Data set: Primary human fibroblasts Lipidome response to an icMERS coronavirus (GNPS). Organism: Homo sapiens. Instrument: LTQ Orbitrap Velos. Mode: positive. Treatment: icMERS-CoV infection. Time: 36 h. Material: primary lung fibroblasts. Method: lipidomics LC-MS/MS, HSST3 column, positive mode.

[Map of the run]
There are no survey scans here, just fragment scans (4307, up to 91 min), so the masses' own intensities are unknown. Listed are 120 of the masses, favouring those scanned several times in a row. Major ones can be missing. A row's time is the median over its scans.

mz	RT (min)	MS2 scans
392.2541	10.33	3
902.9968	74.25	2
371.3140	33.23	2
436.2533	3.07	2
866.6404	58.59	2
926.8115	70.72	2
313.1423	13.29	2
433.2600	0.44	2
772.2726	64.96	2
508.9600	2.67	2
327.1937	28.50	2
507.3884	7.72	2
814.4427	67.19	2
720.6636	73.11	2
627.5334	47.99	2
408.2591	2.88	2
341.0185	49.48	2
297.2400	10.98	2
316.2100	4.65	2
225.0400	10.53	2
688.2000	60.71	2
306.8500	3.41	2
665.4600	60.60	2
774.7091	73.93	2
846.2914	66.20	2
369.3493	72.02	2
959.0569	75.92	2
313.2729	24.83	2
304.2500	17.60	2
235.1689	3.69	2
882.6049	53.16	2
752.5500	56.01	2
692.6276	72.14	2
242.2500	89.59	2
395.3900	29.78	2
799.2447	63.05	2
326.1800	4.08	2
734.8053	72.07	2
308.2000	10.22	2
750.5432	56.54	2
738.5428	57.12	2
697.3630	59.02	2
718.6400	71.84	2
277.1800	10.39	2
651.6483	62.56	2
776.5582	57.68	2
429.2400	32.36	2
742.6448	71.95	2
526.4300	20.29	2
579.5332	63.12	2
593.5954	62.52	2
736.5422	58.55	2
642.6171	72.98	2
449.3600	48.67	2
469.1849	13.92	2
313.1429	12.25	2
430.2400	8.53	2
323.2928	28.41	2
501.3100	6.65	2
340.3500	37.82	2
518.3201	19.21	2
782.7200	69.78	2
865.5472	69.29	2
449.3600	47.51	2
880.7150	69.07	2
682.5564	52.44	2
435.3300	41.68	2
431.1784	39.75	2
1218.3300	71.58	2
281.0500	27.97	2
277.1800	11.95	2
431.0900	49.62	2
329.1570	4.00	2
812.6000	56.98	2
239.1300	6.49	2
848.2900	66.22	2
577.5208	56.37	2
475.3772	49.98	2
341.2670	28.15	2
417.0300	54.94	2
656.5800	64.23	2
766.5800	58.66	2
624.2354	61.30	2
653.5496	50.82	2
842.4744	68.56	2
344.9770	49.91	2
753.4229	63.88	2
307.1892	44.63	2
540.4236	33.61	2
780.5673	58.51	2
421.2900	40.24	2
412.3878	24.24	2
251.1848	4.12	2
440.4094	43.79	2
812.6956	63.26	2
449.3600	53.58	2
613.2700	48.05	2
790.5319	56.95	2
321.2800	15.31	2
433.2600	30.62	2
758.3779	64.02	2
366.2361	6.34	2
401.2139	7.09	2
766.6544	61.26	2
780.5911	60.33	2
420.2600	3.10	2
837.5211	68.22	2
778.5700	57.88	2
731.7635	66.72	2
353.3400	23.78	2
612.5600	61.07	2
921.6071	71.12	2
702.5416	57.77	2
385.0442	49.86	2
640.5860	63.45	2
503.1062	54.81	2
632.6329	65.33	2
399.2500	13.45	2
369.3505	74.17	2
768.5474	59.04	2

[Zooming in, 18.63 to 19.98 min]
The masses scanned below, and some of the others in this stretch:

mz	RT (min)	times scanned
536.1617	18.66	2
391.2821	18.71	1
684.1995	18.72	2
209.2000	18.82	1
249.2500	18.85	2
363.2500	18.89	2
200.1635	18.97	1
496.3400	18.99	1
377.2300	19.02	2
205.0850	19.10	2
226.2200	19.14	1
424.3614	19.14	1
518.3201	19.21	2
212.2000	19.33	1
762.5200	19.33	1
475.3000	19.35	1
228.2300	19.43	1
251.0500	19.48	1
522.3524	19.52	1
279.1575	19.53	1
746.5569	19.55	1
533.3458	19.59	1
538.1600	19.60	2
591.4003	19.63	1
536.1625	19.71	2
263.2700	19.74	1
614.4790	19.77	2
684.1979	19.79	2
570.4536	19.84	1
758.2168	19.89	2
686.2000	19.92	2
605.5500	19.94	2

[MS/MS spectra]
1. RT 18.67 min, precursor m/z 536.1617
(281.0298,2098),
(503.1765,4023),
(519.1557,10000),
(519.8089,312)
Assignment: Likely siloxane background ion. This scan alone may not settle the call. Estimated probability 0.93.

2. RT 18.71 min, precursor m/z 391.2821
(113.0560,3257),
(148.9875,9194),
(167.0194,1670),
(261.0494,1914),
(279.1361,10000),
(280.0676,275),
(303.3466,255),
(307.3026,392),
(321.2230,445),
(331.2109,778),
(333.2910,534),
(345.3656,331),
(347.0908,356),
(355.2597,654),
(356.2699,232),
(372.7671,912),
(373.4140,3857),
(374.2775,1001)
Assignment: Best ion formula, uncertain: C22H40NaO4+. This scan alone may not settle the call. Some main peaks are unassigned, so the spectrum may be mixed.

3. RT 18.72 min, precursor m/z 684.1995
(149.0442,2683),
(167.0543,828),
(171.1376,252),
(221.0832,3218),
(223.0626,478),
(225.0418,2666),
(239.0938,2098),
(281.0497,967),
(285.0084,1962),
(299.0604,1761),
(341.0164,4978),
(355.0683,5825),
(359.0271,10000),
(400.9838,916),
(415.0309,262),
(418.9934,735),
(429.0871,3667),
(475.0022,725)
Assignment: Likely siloxane background ion. Estimated probability 0.95.

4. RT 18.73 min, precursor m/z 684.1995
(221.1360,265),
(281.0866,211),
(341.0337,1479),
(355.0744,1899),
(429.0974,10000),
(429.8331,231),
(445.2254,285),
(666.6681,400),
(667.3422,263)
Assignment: Likely siloxane background ion. This scan alone may not settle the call. Estimated probability 0.92.

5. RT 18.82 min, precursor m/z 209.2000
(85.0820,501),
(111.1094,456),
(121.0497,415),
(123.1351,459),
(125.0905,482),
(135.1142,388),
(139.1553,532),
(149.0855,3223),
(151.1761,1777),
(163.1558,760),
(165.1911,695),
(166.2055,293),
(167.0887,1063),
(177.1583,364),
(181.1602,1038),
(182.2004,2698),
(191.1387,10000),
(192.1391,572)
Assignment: The ion is C13H25N2+. This scan alone may not settle the call. Some main peaks are unassigned, so the spectrum may be mixed.

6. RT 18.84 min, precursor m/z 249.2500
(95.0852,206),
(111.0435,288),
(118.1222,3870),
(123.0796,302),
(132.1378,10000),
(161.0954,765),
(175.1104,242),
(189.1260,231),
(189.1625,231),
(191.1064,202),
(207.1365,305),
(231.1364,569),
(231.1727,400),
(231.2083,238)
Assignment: Formula: undetermined. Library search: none.

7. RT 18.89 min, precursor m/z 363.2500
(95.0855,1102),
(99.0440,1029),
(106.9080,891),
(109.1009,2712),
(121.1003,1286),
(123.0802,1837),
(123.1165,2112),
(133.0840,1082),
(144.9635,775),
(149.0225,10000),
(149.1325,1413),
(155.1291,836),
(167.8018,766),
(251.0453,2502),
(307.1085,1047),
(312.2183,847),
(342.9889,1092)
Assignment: Tentatively Diheptyl phthalate, CCCCCCCOC(=O)c1ccccc1C(=O)OCCCCCCC or a related isomer (C22H34O4, [M+H]+). Estimated probability 0.51.
Peak assignments: 95.0855 C7H11+; 99.0440 C5H7O2+; 109.1009 C8H13+; 121.1003 C9H13+; 123.0802 C8H11O+; 123.1165 C9H15+; 149.0225 C8H5O3+; 149.1325 C11H17+

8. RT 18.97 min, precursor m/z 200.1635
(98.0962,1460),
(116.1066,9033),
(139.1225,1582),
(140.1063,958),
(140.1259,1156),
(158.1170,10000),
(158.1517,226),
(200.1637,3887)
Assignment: Likely formula C11H21NO2 ([M+H]+, ion C11H22NO2+). Estimated probability 0.74.
Peak assignments: 98.0962 C6H12N+ (loss of C5H10O2); 116.1066 C6H14NO+ (loss of C5H8O); 140.1063 C8H14NO+ (loss of C3H8O); 158.1170 C8H16NO2+ (loss of C3H6); 200.1637 C11H22NO2+ precursor

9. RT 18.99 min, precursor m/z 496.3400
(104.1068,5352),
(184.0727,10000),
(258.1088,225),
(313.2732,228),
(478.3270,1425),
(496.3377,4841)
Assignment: Fragments are those of a lysophosphatidylcholine. Mass fits LPC 16:0, C24H50NO7P, as [M+H]+.
Peak assignments: 104.1068 C5H14NO+; 184.0727 C5H15NO4P+; 478.3270 C24H49NO6P+ (loss of H2O); 496.3377 C24H51NO7P+ precursor

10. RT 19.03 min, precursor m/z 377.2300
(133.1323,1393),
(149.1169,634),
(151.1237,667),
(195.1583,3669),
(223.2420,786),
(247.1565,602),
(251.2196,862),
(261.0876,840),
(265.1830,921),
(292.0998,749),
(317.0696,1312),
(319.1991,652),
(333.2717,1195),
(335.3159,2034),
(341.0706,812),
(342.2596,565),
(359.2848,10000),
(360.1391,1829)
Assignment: Fragments with one fitting formula: 151.1237 C9H15N2+, 149.1169 C7H17O3+, 133.1323 C6H17N2O+. Formula: undetermined. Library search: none.

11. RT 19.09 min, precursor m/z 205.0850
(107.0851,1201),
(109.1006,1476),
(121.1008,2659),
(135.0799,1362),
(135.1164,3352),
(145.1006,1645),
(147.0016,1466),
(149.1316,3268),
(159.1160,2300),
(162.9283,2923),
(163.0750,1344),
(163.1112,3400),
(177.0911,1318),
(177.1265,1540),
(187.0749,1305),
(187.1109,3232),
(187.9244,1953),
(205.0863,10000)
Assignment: Best ion formula, uncertain: C12H13O3+.

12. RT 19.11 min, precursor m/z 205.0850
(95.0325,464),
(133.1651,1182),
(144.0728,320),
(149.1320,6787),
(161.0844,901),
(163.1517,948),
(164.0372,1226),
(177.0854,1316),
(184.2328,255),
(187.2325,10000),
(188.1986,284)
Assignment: The ion is C12H13O3+. This scan alone may not settle the call. Some main peaks are unassigned, so the spectrum may be mixed.

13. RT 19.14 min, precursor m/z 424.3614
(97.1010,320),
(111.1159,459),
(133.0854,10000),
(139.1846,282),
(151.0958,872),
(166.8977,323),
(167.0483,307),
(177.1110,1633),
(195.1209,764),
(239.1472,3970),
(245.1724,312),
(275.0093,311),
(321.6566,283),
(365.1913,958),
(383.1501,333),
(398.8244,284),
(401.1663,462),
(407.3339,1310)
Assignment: [M+NH4]+ of C22H46O6: Laureth-5, CCCCCCCCCCCCOCCOCCOCCOCCOCCO, or an isomer much like it. Estimated probability 0.90. Class: Organooxygen compounds.
Peak assignments: 111.1159 C8H15+; 151.0958 C6H15O4+; 195.1209 C8H19O5+; 239.1472 C10H23O6+ (loss of C12H27N); 407.3339 C22H47O6+ (loss of NH3)
Structure candidates for C22H46O6 [M+NH4]+, most likely first: Laureth-5, CCCCCCCCCCCCOCCOCCOCCOCCOCCO, p=0.40; not listed, p=0.60

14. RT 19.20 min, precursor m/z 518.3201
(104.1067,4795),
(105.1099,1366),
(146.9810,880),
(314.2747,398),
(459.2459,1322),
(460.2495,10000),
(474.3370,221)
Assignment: Best ion formula, uncertain: C24H50NNaO7P+. Some main peaks are unassigned, so the spectrum may be mixed.

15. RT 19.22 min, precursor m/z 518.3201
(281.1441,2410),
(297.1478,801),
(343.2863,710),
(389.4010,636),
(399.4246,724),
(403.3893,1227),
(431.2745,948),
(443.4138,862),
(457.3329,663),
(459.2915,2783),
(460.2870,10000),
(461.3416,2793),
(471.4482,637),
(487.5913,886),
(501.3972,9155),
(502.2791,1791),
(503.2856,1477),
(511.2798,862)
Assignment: Best ion formula, uncertain: C24H50NNaO7P+. This scan alone may not settle the call.

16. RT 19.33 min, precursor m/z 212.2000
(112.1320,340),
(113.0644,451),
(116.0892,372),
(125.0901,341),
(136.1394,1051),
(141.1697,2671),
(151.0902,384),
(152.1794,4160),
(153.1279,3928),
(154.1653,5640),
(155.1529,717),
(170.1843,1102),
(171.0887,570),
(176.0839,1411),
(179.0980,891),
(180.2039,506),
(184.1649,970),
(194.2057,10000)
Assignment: Best ion formula, uncertain: C13H26NO+. Some main peaks are unassigned, so the spectrum may be mixed.

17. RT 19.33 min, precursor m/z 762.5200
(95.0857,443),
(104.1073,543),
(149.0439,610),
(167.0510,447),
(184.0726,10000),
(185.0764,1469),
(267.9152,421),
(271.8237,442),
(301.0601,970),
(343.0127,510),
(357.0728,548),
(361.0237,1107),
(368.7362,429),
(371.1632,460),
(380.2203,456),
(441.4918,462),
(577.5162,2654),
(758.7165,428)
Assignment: A weak lead: PS 34:1, C40H76NO10P, [M+H]+. Estimated probability 0.56.
Peak assignments: 95.0857 C7H11+; 104.1073 C5H14NO+; 149.0439 C5H9O5+; 184.0726 C5H15NO4P+; 301.0601 C16H14O4P+; 577.5162 C37H69O4+ (loss of C3H8NO6P)

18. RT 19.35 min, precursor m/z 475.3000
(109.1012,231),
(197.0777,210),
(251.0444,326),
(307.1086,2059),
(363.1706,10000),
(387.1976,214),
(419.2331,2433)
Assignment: Likely formula C28H43O4P ([M+H]+, ion C28H44O4P+). Estimated probability 0.97. Class: Organic phosphoric acids and derivatives.
Peak assignments: 307.1086 C16H20O4P+ (loss of C12H24); 363.1706 C20H28O4P+ (loss of C8H16); 419.2331 C24H36O4P+ (loss of C4H8)
Structure candidates for C28H43O4P [M+H]+, most likely first: bis(2,4-ditert-butylphenyl) hydrogen phosphate, CC(C)(C)c1ccc(OP(=O)(O)Oc2ccc(C(C)(C)C)cc2C(C)(C)C)c(C(C)(C)C)c1, p=0.55; not listed, p=0.45

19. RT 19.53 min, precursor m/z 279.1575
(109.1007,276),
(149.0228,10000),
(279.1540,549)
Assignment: Likely formula C16H22O4 ([M+H]+, ion C16H23O4+). Estimated probability 0.95.
Peak assignments: 149.0228 C8H5O3+ (loss of C8H18O)

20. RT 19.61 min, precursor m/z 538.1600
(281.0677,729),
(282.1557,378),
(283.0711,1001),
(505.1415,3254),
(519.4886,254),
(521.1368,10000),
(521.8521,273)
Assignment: Ranked ion formulas (unconfirmed): C30H24N3O7+, score 0.28; C25H29N3NaO7S+, score 0.14. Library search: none.

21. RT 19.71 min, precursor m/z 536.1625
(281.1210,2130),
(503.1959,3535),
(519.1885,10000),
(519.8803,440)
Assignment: Likely siloxane background ion. This scan alone may not settle the call. Estimated probability 0.93.

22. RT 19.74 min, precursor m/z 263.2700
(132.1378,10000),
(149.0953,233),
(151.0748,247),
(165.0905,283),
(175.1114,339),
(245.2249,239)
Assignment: Best ion formula, uncertain: C14H35N2O2+. Estimated probability 0.74.
Peak assignments: 132.1378 C7H18NO+ (loss of C7H17NO)

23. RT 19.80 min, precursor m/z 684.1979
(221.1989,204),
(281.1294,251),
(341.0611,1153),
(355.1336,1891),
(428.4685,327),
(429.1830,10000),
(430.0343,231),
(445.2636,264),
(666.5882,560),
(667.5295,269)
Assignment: Likely siloxane background ion. This scan alone may not settle the call. Estimated probability 0.93.

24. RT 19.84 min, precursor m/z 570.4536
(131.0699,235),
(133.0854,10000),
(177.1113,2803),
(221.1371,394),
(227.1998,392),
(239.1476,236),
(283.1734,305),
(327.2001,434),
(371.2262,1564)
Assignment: Likely formula C29H60O9 ([M+NH4]+, ion C29H64NO9+). Estimated probability 0.92. Class: Organooxygen compounds.
Peak assignments: 133.0854 C6H13O3+; 177.1113 C8H17O4+; 327.2001 C14H31O8+; 371.2262 C16H35O9+ (loss of C13H29N)
Structure candidates for C29H60O9 [M+NH4]+, most likely first: CCCCCCCCCCCC(C)OCCOCCOCCOCCOCCOCCOCCOCCO, p=0.27; CCCCCCCCCCCCCOCCOCCOCCOCCOCCOCCOCCOCCO, p=0.18; not listed, p=0.55

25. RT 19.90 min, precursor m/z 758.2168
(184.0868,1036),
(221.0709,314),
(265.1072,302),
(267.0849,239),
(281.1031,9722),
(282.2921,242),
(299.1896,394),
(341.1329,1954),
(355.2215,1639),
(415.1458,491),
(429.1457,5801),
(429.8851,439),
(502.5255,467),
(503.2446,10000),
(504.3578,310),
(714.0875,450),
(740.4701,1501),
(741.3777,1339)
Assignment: Likely siloxane background ion. This scan alone may not settle the call. Estimated probability 0.93.

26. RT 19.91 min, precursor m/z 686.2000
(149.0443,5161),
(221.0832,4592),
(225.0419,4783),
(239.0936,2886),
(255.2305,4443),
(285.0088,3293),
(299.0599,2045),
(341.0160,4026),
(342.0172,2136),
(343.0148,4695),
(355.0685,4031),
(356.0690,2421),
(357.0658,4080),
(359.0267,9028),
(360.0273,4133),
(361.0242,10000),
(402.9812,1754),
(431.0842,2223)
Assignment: Likely siloxane background ion. Estimated probability 0.95.

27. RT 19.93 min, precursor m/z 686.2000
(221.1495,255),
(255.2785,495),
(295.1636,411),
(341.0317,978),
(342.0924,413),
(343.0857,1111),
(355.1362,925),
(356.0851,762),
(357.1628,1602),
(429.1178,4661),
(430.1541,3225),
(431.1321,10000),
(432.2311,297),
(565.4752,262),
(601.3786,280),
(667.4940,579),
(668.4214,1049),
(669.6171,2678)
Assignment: Likely siloxane background ion. This scan alone may not settle the call. Estimated probability 0.93.

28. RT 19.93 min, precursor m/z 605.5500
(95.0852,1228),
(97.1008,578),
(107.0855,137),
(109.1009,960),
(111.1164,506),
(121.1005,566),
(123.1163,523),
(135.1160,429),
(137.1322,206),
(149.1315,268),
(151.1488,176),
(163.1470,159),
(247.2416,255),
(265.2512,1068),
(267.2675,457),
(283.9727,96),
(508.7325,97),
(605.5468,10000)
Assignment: Likely formula C39H74O5 ([M+H-H2O]+, ion C39H73O4+). Estimated probability 0.92. Class: Glycerolipids.
Peak assignments: 95.0852 C7H11+; 97.1008 C7H13+; 107.0855 C8H11+; 109.1009 C8H13+; 111.1164 C8H15+; 121.1005 C9H13+; 123.1163 C9H15+; 135.1160 C10H15+; 137.1322 C10H17+; 149.1315 C11H17+; 151.1488 C11H19+; 163.1470 C12H19+; 247.2416 C18H31+; 265.2512 C18H33O+; 267.2675 C18H35O+; 605.5468 C39H73O4+ precursor

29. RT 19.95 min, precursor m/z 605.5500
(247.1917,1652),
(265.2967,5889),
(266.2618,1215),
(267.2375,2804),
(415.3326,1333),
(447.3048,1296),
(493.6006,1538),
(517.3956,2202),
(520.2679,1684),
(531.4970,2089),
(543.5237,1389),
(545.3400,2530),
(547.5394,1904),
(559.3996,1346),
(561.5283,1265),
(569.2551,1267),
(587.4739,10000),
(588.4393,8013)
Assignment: The ion is C39H73O4+. This scan alone may not settle the call.

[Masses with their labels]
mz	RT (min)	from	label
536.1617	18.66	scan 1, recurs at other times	probably a siloxane background ion (perhaps background, or a peak's tail)
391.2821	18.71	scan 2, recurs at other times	tentatively C22H40NaO4+ (the spectrum may be mixed) (perhaps background, or a peak's tail)
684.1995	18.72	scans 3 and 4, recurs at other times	probably a siloxane background ion (perhaps background, or a peak's tail)
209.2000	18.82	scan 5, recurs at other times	probably C13H25N2+ (the spectrum may be mixed) (perhaps background, or a peak's tail)
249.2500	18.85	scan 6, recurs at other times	unassigned (perhaps background, or a peak's tail)
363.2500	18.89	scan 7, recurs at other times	tentatively Diheptyl phthalate or an isomer, C22H34O4 [M+H]+, usually a lab contaminant (perhaps background, or a peak's tail)
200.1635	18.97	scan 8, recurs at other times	probably C11H21NO2 [M+H]+ (perhaps background, or a peak's tail)
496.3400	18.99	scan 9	LPC 16:0, C24H50NO7P [M+H]+
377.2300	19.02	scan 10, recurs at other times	unassigned (perhaps background, or a peak's tail)
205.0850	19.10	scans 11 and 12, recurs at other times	tentatively C12H13O3+ (perhaps background, or a peak's tail)
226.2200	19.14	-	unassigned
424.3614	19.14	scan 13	Laureth-5 or an isomer, C22H46O6 [M+NH4]+, usually a lab contaminant
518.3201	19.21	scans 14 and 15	tentatively C24H50NNaO7P+ (the spectrum may be mixed)
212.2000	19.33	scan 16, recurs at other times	tentatively C13H26NO+ (the spectrum may be mixed) (perhaps background, or a peak's tail)
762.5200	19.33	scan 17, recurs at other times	tentatively PS 34:1, C40H76NO10P [M+H]+ (perhaps background, or a peak's tail)
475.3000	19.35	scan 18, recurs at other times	probably C28H43O4P [M+H]+ (perhaps background, or a peak's tail)
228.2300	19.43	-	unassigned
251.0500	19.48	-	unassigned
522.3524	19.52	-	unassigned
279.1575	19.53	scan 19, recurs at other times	probably C16H22O4 [M+H]+ (perhaps background, or a peak's tail)
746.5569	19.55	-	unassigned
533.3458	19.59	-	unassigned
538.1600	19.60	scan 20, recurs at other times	unassigned (perhaps background, or a peak's tail)
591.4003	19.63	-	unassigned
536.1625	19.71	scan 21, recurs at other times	probably a siloxane background ion (perhaps background, or a peak's tail)
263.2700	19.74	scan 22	tentatively C14H35N2O2+
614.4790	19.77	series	likely a PEG-type polymer or detergent, one of a series 44.026 Da apart in neutral mass
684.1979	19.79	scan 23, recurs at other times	probably a siloxane background ion (perhaps background, or a peak's tail)
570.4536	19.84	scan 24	probably C29H60O9 [M+NH4]+, in a PEG-type series, so probably a contaminant
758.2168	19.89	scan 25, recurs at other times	probably a siloxane background ion (perhaps background, or a peak's tail)
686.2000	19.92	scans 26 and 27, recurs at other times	probably a siloxane background ion (perhaps background, or a peak's tail)
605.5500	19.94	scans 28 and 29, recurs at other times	probably C39H74O5 [M+H-H2O]+ (perhaps background, or a peak's tail)